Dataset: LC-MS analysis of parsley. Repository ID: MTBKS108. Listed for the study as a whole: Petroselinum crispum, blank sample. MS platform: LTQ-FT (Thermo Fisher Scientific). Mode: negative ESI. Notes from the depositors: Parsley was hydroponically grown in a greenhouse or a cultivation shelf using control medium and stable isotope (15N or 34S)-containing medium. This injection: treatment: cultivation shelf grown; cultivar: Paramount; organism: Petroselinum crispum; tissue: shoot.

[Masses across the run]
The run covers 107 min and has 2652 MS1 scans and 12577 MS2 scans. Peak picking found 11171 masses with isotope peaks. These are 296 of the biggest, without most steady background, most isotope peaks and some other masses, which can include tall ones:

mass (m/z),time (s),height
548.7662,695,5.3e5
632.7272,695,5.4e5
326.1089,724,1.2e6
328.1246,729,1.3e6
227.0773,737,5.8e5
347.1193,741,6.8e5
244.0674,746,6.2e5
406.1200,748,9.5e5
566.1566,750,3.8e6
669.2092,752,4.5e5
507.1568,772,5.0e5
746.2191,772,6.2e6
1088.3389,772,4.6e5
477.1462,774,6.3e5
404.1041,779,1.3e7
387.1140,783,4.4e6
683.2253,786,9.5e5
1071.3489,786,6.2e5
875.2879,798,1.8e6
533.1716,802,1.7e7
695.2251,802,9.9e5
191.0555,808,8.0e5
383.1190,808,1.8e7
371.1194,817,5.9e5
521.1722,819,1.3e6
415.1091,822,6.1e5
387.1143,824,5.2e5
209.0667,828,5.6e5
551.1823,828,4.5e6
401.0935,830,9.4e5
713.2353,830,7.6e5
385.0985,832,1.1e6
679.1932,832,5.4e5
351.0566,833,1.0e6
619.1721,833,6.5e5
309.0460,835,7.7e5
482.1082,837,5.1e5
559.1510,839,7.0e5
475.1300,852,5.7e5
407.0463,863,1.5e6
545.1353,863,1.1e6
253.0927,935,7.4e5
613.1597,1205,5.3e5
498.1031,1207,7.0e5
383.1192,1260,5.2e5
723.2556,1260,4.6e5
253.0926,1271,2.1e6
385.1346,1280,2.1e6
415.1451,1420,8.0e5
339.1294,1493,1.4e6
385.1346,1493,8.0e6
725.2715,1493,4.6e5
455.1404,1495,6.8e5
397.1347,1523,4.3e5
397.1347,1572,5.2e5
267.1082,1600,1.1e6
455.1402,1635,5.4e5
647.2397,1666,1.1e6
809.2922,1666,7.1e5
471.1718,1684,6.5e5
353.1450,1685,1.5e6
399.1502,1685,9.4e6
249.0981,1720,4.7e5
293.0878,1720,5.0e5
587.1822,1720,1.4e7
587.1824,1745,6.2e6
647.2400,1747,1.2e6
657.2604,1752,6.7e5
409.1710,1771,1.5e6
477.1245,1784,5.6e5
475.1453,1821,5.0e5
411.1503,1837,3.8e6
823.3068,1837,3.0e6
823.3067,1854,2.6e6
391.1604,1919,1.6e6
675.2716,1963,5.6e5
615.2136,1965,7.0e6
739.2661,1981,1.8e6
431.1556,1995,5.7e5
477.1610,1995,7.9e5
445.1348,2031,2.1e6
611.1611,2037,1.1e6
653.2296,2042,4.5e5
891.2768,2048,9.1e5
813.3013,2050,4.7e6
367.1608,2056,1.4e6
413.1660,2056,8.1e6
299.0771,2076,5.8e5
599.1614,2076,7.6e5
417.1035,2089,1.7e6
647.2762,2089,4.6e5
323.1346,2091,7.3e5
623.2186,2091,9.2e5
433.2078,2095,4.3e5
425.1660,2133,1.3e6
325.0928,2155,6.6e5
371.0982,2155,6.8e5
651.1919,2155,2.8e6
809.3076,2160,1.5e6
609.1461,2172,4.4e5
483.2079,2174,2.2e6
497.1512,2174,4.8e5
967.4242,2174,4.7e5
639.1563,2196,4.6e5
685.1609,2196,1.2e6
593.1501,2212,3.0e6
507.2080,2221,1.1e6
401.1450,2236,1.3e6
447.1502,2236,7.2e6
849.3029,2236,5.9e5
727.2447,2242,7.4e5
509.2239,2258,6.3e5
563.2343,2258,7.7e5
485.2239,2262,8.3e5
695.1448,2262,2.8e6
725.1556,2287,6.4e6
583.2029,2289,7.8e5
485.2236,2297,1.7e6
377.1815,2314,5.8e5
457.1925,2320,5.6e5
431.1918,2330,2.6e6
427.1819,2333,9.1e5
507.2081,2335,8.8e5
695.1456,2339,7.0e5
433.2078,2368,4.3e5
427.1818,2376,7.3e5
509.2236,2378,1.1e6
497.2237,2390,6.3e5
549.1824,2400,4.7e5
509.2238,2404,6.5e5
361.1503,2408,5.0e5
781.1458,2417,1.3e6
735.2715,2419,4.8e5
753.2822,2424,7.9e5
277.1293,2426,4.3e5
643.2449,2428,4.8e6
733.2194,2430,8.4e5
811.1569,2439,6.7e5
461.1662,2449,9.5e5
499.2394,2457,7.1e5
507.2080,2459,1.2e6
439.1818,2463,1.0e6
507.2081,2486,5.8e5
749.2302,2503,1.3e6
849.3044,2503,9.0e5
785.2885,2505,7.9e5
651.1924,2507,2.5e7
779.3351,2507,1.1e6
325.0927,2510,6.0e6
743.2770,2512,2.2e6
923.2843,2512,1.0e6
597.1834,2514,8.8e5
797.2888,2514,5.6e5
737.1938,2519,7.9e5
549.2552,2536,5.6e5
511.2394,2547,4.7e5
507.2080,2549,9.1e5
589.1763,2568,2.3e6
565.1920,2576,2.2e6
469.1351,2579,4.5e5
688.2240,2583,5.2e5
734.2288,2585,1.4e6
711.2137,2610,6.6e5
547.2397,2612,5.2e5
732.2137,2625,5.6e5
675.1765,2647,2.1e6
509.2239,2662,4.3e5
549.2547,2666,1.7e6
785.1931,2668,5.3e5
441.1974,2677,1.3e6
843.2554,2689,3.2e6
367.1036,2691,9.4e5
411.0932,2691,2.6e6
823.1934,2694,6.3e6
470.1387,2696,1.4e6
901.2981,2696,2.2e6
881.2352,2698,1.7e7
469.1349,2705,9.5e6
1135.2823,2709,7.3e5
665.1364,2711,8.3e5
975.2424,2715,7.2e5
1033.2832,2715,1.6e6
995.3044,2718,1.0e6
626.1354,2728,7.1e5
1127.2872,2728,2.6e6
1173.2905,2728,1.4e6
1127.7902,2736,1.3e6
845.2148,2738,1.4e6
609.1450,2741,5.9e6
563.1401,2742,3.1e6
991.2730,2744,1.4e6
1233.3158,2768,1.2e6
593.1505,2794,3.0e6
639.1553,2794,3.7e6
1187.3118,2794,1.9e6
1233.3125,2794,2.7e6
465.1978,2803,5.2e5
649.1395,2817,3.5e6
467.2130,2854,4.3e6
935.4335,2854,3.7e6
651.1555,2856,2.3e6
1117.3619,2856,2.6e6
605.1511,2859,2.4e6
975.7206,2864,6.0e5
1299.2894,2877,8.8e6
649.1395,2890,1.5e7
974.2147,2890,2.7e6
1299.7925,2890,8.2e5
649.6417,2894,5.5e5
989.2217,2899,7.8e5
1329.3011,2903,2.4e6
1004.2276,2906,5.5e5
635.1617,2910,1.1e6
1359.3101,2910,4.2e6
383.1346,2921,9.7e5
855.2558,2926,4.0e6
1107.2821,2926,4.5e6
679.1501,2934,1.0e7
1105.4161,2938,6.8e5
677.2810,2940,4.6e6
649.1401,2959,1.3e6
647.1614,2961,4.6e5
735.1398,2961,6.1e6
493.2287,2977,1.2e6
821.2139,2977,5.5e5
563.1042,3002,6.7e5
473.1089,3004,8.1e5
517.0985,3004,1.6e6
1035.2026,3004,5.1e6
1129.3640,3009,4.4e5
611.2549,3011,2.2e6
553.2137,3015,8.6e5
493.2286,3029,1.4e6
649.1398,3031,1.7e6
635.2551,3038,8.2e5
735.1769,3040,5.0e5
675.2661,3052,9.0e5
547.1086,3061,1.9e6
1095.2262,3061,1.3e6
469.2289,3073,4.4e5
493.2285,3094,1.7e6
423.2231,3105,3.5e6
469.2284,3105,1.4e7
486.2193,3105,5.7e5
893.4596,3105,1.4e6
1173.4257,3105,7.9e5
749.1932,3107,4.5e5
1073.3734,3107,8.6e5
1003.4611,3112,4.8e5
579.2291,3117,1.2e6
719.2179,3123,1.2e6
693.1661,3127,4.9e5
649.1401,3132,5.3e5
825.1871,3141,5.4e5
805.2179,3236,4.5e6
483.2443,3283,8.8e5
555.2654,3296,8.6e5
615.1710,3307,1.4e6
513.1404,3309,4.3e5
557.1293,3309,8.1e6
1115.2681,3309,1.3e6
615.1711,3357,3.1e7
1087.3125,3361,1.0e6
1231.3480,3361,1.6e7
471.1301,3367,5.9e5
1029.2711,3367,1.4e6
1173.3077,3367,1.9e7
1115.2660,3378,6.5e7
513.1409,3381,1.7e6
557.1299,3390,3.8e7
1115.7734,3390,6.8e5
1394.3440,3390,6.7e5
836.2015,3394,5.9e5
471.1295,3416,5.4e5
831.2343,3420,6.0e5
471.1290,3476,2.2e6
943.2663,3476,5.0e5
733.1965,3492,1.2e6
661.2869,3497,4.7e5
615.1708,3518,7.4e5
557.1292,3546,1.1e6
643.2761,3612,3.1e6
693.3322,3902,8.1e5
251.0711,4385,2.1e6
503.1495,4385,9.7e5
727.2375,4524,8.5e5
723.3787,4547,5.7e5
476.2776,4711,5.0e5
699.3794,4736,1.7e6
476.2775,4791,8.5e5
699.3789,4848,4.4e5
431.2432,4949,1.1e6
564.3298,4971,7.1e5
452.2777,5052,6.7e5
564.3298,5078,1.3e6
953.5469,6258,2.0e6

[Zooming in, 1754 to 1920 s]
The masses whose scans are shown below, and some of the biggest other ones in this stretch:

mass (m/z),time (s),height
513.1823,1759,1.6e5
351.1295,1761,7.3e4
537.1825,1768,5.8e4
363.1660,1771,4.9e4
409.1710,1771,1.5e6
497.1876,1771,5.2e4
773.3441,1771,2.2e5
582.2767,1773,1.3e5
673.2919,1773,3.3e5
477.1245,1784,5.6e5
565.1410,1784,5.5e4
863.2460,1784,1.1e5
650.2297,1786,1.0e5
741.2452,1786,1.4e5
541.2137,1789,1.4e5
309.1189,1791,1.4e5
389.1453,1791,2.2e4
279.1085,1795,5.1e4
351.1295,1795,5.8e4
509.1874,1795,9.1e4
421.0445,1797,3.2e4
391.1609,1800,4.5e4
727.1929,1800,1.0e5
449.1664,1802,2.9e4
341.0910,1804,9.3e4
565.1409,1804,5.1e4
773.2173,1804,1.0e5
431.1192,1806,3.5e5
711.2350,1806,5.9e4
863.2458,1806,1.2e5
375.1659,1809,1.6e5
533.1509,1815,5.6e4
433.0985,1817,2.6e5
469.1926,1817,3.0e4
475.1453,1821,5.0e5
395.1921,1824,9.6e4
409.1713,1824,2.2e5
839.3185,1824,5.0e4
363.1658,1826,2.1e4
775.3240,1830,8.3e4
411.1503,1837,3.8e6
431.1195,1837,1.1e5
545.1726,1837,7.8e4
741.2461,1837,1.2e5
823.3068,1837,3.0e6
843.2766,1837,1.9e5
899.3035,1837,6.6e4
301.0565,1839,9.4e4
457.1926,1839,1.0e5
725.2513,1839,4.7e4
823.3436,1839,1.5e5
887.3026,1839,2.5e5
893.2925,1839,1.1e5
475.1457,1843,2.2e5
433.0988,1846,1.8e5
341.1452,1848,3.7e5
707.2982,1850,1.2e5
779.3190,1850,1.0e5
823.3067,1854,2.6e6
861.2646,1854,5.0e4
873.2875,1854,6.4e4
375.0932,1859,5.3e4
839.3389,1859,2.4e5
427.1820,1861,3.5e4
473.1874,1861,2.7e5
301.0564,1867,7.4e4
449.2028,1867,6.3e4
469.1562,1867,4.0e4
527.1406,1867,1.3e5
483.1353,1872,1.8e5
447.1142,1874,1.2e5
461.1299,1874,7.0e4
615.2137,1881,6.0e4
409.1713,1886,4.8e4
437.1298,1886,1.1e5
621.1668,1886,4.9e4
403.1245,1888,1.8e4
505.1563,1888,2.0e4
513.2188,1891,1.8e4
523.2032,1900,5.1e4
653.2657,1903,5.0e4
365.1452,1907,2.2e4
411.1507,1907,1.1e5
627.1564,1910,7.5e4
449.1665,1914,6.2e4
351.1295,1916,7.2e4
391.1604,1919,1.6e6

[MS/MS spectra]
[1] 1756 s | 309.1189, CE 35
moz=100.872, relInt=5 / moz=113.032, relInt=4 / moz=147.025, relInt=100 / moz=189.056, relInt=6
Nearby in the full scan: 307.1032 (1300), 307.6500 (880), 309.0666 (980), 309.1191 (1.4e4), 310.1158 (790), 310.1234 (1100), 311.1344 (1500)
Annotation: Tentative formulas, best first: C13H17N4O5-, score 0.08. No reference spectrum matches.

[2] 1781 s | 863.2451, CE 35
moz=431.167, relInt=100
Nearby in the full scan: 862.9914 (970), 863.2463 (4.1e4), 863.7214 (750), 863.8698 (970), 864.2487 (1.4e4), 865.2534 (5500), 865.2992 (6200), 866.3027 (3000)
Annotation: Ion formula probably C36H47O24-. This scan alone may not settle the call.
Peaks:
  431.167: C30H23O3-

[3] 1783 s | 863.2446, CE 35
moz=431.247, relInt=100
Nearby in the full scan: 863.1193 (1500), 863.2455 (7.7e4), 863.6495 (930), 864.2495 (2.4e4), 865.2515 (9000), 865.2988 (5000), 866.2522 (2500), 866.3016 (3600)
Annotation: Ion formula probably C36H47O24-. This scan alone may not settle the call.

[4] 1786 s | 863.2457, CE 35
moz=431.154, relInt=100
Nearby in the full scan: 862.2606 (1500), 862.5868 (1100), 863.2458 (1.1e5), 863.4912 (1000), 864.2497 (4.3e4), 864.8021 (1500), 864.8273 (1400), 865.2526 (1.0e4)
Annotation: Ion formula probably C36H47O24-. This scan alone may not settle the call.
Peaks:
  431.154: C19H27O11-

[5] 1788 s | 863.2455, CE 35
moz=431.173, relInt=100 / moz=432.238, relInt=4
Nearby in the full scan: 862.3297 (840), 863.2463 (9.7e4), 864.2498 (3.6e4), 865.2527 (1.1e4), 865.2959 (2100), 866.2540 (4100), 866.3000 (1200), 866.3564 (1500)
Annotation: Ion formula probably C36H47O24-. This scan alone may not settle the call.
Peaks:
  431.173: C23H27O8-

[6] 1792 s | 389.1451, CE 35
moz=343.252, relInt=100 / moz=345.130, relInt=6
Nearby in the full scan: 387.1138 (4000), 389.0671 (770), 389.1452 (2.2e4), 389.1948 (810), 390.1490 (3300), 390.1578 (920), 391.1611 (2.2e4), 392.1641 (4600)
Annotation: Ion formula probably C17H25O10-. Another ion of the same compound would help confirm this. Some main peaks are unassigned, so the spectrum may be mixed.

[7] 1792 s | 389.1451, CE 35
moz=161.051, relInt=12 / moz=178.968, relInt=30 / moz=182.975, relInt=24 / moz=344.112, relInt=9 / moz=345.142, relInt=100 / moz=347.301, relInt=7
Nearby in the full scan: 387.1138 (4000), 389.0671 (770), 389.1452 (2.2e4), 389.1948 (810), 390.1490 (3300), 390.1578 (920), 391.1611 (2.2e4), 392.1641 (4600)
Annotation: Ion formula probably C17H25O10-. Another ion of the same compound would help confirm this. Some main peaks are unassigned, so the spectrum may be mixed.

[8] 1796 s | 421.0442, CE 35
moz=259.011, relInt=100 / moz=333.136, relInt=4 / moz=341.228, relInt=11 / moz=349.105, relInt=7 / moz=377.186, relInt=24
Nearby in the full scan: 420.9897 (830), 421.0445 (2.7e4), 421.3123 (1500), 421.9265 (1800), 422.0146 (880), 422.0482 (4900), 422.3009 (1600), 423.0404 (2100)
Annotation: Ion formula probably C15H17O12S-.

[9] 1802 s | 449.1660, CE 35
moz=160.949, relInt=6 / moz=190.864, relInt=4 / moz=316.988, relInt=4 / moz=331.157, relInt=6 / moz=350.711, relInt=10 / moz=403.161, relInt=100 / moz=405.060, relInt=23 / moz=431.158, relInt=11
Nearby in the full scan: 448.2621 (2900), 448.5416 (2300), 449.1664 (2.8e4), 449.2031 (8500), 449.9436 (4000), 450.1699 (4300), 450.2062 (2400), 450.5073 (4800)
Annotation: Ion formula probably C19H29O12-.
Peaks:
  403.161: C18H27O10- (CH2O2 lost)

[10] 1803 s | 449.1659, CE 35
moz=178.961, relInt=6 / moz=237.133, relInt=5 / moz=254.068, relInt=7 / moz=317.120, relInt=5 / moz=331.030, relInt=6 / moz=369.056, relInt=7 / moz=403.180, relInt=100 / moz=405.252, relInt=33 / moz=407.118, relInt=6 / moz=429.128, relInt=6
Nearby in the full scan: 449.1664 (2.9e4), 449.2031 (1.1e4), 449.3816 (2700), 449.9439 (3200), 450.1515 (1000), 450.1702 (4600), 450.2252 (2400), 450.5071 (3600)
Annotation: Ion formula probably C19H29O12-. This scan alone may not settle the call. Some main peaks are unassigned, so the spectrum may be mixed.

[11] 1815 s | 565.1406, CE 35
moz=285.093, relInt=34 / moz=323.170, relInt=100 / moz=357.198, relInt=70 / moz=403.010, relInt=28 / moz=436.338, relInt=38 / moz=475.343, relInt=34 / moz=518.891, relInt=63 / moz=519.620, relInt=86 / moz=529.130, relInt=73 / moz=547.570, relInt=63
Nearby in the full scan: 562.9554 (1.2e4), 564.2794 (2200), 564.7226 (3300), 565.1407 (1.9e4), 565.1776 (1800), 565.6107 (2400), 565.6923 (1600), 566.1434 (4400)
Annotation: Ion formula probably C22H29O17-. Some main peaks are unassigned, so the spectrum may be mixed.

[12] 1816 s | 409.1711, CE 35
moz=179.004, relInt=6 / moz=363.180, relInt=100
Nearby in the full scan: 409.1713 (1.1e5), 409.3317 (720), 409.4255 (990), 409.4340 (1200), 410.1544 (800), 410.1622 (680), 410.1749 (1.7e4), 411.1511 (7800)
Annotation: Ion formula probably C17H29O11-. This scan alone may not settle the call. Some main peaks are unassigned, so the spectrum may be mixed.

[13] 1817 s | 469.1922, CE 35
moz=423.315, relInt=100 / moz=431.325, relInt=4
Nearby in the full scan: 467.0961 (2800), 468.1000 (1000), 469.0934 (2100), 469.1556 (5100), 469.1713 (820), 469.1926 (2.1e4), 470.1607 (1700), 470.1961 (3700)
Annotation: Ion formula probably C19H33O13-. Another ion of the same compound would help confirm this. Some main peaks are unassigned, so the spectrum may be mixed.

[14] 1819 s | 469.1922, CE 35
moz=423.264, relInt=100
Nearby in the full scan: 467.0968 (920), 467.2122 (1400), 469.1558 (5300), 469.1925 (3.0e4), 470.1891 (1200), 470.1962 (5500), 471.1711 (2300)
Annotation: Ion formula probably C19H33O13-. Another ion of the same compound would help confirm this. Some main peaks are unassigned, so the spectrum may be mixed.

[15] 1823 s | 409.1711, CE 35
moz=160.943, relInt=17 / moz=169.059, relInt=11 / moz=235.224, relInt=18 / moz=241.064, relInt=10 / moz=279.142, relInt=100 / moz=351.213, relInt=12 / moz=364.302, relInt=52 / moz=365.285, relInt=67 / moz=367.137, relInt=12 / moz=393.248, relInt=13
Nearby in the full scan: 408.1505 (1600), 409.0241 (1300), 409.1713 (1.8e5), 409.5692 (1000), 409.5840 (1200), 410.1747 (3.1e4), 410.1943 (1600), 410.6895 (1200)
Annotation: Ion formula probably C17H29O11-. This scan alone may not settle the call. Some main peaks are unassigned, so the spectrum may be mixed.

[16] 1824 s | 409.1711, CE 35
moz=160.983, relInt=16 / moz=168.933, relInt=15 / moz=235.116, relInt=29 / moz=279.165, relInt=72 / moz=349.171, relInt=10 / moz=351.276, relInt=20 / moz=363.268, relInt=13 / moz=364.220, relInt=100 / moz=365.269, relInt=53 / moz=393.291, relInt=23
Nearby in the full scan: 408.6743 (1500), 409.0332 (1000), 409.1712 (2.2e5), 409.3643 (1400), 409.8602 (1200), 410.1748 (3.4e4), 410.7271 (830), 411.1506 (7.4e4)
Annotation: Ion formula probably C17H29O11-. This scan alone may not settle the call. Some main peaks are unassigned, so the spectrum may be mixed.

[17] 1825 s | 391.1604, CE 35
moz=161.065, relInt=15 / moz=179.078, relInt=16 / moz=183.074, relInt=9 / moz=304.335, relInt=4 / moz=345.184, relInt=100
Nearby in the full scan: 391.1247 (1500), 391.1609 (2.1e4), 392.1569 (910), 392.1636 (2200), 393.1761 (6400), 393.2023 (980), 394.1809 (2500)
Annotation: Ion formula probably C17H27O10-. Another ion of the same compound would help confirm this. Some main peaks are unassigned, so the spectrum may be mixed.

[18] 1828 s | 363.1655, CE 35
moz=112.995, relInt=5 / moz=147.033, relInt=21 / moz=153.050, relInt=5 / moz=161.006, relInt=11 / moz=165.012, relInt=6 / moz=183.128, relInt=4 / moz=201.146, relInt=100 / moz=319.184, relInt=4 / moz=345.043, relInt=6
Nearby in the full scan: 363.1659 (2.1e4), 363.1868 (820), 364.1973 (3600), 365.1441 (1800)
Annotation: Ion formula probably C16H27O9-. Another ion of the same compound would help confirm this. Some main peaks are unassigned, so the spectrum may be mixed.

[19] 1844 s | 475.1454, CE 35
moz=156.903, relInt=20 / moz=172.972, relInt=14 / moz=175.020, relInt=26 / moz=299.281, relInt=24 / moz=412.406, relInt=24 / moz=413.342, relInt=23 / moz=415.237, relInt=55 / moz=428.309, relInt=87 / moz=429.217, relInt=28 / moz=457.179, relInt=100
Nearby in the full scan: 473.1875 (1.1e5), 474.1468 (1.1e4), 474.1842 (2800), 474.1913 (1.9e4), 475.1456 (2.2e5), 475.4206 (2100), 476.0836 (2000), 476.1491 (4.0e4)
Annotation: Ion formula probably C20H27O13-. Some main peaks are unassigned, so the spectrum may be mixed.

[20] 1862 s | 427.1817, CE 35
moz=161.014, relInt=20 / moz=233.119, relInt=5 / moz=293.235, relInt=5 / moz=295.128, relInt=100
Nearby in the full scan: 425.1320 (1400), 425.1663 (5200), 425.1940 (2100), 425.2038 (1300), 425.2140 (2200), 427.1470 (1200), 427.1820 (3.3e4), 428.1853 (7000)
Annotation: Ion formula probably C17H31O12-. Another ion of the same compound would help confirm this. Some main peaks are unassigned, so the spectrum may be mixed.

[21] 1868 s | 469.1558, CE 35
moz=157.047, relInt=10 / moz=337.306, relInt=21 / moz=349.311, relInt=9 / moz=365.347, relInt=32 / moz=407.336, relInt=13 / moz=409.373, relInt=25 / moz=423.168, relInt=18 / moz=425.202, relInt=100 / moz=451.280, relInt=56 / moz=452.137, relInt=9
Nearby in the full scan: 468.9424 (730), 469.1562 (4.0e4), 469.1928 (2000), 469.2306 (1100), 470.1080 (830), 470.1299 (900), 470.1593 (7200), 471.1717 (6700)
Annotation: Ion formula probably C18H29O14-. Some main peaks are unassigned, so the spectrum may be mixed.

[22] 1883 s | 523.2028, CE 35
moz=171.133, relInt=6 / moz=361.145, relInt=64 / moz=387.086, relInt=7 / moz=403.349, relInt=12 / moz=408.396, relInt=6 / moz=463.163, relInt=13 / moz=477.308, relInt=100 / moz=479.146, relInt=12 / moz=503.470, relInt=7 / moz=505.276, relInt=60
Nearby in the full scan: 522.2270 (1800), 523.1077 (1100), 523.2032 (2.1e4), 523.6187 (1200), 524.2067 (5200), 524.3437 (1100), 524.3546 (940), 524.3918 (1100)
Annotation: Ion formula probably C22H35O14-. Some main peaks are unassigned, so the spectrum may be mixed.

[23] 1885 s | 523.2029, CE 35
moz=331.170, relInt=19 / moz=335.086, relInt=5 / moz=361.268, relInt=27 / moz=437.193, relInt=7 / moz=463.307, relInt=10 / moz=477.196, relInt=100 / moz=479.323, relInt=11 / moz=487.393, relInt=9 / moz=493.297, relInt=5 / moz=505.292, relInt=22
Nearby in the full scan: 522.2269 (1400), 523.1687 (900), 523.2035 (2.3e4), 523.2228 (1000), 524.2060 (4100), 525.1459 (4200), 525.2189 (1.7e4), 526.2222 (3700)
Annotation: Ion formula probably C22H35O14-.
Peaks:
  477.196: C21H33O12- (CH2O2 lost)

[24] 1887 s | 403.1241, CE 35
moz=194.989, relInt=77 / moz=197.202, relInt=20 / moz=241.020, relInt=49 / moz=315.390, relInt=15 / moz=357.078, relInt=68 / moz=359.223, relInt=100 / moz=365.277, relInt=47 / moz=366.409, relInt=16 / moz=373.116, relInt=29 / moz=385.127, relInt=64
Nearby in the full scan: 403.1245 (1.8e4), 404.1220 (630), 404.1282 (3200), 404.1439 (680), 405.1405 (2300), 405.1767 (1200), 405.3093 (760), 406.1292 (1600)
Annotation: Ion formula probably C17H23O11-. Some main peaks are unassigned, so the spectrum may be mixed.

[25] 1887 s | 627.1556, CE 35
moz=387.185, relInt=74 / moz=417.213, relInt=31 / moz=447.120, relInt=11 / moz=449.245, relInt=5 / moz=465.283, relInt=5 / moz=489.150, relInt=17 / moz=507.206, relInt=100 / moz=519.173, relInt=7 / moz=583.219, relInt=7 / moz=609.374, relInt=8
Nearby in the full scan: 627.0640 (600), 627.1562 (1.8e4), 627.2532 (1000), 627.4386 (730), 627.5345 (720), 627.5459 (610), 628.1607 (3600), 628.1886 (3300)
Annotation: Ion formula probably C27H31O17-. This scan alone may not settle the call. Some main peaks are unassigned, so the spectrum may be mixed.

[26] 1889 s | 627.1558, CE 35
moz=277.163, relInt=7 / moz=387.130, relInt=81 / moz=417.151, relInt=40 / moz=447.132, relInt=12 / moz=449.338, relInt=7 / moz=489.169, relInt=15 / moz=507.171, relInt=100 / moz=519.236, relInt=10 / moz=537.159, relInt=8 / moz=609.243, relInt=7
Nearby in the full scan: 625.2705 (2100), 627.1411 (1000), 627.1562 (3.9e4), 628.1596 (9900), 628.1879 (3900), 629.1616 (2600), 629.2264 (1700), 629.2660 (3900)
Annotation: Ion formula probably C27H31O17-. This scan alone may not settle the call.

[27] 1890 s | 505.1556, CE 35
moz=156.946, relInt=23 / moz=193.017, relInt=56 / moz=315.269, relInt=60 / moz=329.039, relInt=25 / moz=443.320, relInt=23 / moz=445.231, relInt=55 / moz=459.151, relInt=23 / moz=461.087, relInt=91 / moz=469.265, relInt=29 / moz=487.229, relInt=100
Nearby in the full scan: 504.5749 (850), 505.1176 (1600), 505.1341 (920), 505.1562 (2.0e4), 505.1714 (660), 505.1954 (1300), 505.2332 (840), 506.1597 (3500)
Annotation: Ion formula probably C21H29O14-. Another ion of the same compound would help confirm this. Some main peaks are unassigned, so the spectrum may be mixed.

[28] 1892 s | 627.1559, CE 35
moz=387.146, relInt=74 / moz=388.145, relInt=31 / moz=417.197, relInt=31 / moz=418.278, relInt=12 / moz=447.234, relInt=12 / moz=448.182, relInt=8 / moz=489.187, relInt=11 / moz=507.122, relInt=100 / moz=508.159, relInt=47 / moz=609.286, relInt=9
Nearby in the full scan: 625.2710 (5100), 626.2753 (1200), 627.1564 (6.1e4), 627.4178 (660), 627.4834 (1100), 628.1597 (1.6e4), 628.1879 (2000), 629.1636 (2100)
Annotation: Ion formula probably C27H31O17-. This scan alone may not settle the call. Some main peaks are unassigned, so the spectrum may be mixed.

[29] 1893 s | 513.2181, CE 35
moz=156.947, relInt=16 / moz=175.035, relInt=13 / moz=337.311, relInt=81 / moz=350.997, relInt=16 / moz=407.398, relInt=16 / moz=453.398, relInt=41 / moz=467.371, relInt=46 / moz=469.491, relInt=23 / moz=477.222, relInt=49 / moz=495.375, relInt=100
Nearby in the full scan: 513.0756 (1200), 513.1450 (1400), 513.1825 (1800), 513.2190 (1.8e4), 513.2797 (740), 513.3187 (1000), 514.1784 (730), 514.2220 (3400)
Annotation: Ion formula probably C21H37O14-. Some main peaks are unassigned, so the spectrum may be mixed.

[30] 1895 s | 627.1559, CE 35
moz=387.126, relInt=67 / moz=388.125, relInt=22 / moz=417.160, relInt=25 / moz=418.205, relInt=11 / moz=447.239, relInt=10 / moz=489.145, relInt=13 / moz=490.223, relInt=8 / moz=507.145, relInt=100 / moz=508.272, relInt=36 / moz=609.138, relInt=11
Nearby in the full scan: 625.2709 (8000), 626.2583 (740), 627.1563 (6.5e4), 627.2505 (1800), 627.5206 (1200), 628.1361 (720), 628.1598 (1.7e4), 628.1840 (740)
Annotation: Ion formula probably C27H31O17-. This scan alone may not settle the call. Some main peaks are unassigned, so the spectrum may be mixed.

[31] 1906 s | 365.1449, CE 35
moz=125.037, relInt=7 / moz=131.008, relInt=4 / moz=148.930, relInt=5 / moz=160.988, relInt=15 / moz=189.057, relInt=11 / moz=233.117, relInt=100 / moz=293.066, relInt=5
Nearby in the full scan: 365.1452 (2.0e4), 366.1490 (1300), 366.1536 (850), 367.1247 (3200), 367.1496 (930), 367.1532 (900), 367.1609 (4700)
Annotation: Ion formula probably C15H25O10-. Another ion of the same compound would help confirm this.
Peaks:
  233.117: C14H17O3-

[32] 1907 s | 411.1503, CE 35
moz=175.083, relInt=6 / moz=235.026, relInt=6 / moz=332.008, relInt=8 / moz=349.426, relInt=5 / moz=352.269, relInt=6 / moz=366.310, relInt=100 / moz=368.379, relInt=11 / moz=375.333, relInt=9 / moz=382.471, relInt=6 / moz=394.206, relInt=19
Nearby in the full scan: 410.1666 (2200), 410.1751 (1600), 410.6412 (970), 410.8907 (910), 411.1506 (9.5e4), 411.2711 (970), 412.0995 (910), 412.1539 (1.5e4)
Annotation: Ion formula probably C16H27O12-. This scan alone may not settle the call. Some main peaks are unassigned, so the spectrum may be mixed.

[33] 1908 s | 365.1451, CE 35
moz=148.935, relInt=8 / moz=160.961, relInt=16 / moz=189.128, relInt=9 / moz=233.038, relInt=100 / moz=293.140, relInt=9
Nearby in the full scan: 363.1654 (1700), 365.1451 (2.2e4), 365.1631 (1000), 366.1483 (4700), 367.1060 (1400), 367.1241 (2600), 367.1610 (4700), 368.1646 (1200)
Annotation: Ion formula probably C15H25O10-. Another ion of the same compound would help confirm this. Some main peaks are unassigned, so the spectrum may be mixed.

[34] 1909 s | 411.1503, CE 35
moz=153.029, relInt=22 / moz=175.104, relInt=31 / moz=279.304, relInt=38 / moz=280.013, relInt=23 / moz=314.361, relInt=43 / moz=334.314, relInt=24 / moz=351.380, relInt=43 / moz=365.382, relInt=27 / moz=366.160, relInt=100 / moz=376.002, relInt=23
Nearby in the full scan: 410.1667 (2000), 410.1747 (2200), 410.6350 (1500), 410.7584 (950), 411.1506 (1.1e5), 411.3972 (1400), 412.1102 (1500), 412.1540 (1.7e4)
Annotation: Ion formula probably C16H27O12-. This scan alone may not settle the call. Some main peaks are unassigned, so the spectrum may be mixed.

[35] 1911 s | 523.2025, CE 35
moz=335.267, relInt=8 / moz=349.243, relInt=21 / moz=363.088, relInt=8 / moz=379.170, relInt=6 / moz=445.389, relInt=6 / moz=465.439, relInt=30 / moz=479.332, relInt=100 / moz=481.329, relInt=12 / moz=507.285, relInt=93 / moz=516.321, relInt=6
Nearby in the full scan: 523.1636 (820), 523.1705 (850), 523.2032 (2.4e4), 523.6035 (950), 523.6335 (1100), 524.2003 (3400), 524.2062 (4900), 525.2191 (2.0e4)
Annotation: Ion formula probably C22H35O14-. This scan alone may not settle the call. Some main peaks are unassigned, so the spectrum may be mixed.

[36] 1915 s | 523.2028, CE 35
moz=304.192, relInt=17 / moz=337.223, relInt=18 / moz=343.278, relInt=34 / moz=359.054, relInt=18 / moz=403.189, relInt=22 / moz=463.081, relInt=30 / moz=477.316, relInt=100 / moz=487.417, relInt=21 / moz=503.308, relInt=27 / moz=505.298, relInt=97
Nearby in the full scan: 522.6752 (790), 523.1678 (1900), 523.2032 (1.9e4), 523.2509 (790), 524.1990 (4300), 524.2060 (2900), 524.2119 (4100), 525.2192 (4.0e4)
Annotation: Ion formula probably C22H35O14-. This scan alone may not settle the call. Some main peaks are unassigned, so the spectrum may be mixed.

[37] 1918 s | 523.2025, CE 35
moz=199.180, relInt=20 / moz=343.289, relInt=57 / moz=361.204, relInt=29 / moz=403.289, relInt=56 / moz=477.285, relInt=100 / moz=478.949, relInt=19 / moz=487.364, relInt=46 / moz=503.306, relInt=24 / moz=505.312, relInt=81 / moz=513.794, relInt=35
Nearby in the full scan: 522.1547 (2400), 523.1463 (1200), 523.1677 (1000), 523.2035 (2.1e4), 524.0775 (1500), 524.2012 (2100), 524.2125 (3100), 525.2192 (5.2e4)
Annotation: Ion formula probably C22H35O14-. This scan alone may not settle the call. Some main peaks are unassigned, so the spectrum may be mixed.

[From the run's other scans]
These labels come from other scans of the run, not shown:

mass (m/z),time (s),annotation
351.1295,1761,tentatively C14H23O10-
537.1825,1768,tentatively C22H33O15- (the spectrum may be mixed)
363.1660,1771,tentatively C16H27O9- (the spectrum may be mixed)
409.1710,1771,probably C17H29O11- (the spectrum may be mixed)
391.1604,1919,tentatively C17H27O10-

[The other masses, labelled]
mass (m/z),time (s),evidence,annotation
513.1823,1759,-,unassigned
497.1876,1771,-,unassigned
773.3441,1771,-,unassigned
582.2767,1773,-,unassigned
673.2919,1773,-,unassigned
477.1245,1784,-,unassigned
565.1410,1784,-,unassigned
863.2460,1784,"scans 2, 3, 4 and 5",tentatively C36H47O24-
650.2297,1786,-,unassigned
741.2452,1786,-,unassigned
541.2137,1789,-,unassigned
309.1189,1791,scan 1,unassigned
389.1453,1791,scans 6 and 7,tentatively C17H25O10- (the spectrum may be mixed)
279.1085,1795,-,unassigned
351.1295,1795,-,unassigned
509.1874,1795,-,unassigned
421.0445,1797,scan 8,tentatively C15H17O12S-
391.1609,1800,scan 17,tentatively C17H27O10- (the spectrum may be mixed)
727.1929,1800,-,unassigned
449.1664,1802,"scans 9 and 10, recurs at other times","tentatively C19H29O12- (perhaps background, or a peak's tail)"
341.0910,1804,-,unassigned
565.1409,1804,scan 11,tentatively C22H29O17- (the spectrum may be mixed)
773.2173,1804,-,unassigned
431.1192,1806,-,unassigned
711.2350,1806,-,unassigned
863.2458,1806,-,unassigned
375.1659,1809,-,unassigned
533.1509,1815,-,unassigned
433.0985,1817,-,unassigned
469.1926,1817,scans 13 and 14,tentatively C19H33O13- (the spectrum may be mixed)
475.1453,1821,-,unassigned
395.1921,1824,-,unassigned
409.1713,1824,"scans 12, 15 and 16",tentatively C17H29O11- (the spectrum may be mixed)
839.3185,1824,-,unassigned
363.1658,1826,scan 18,tentatively C16H27O9- (the spectrum may be mixed)
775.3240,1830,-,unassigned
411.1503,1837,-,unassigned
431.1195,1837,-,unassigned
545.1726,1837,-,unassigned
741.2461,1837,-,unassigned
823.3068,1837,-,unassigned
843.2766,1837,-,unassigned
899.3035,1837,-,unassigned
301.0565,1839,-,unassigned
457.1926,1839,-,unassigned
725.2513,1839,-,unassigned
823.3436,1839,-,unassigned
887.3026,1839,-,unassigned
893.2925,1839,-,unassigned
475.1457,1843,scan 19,tentatively C20H27O13- (the spectrum may be mixed)
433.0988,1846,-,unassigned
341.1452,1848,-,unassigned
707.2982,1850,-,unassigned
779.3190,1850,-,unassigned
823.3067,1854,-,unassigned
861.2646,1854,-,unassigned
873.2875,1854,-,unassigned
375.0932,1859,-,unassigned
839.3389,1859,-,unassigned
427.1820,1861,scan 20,tentatively C17H31O12- (the spectrum may be mixed)
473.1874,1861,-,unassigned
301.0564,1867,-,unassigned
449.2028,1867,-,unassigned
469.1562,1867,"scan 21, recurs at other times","tentatively C18H29O14- (the spectrum may be mixed) (perhaps background, or a peak's tail)"
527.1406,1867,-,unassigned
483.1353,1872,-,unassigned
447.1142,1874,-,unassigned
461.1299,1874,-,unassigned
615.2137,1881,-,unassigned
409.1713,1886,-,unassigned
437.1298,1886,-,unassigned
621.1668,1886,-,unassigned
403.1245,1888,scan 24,tentatively C17H23O11- (the spectrum may be mixed)
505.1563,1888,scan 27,tentatively C21H29O14- (the spectrum may be mixed)
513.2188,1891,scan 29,tentatively C21H37O14- (the spectrum may be mixed)
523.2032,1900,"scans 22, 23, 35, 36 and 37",tentatively C22H35O14- (the spectrum may be mixed)
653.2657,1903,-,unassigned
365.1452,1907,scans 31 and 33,tentatively C15H25O10-
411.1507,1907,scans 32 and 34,tentatively C16H27O12- (the spectrum may be mixed)
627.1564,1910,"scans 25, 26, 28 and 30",tentatively C27H31O17- (the spectrum may be mixed)
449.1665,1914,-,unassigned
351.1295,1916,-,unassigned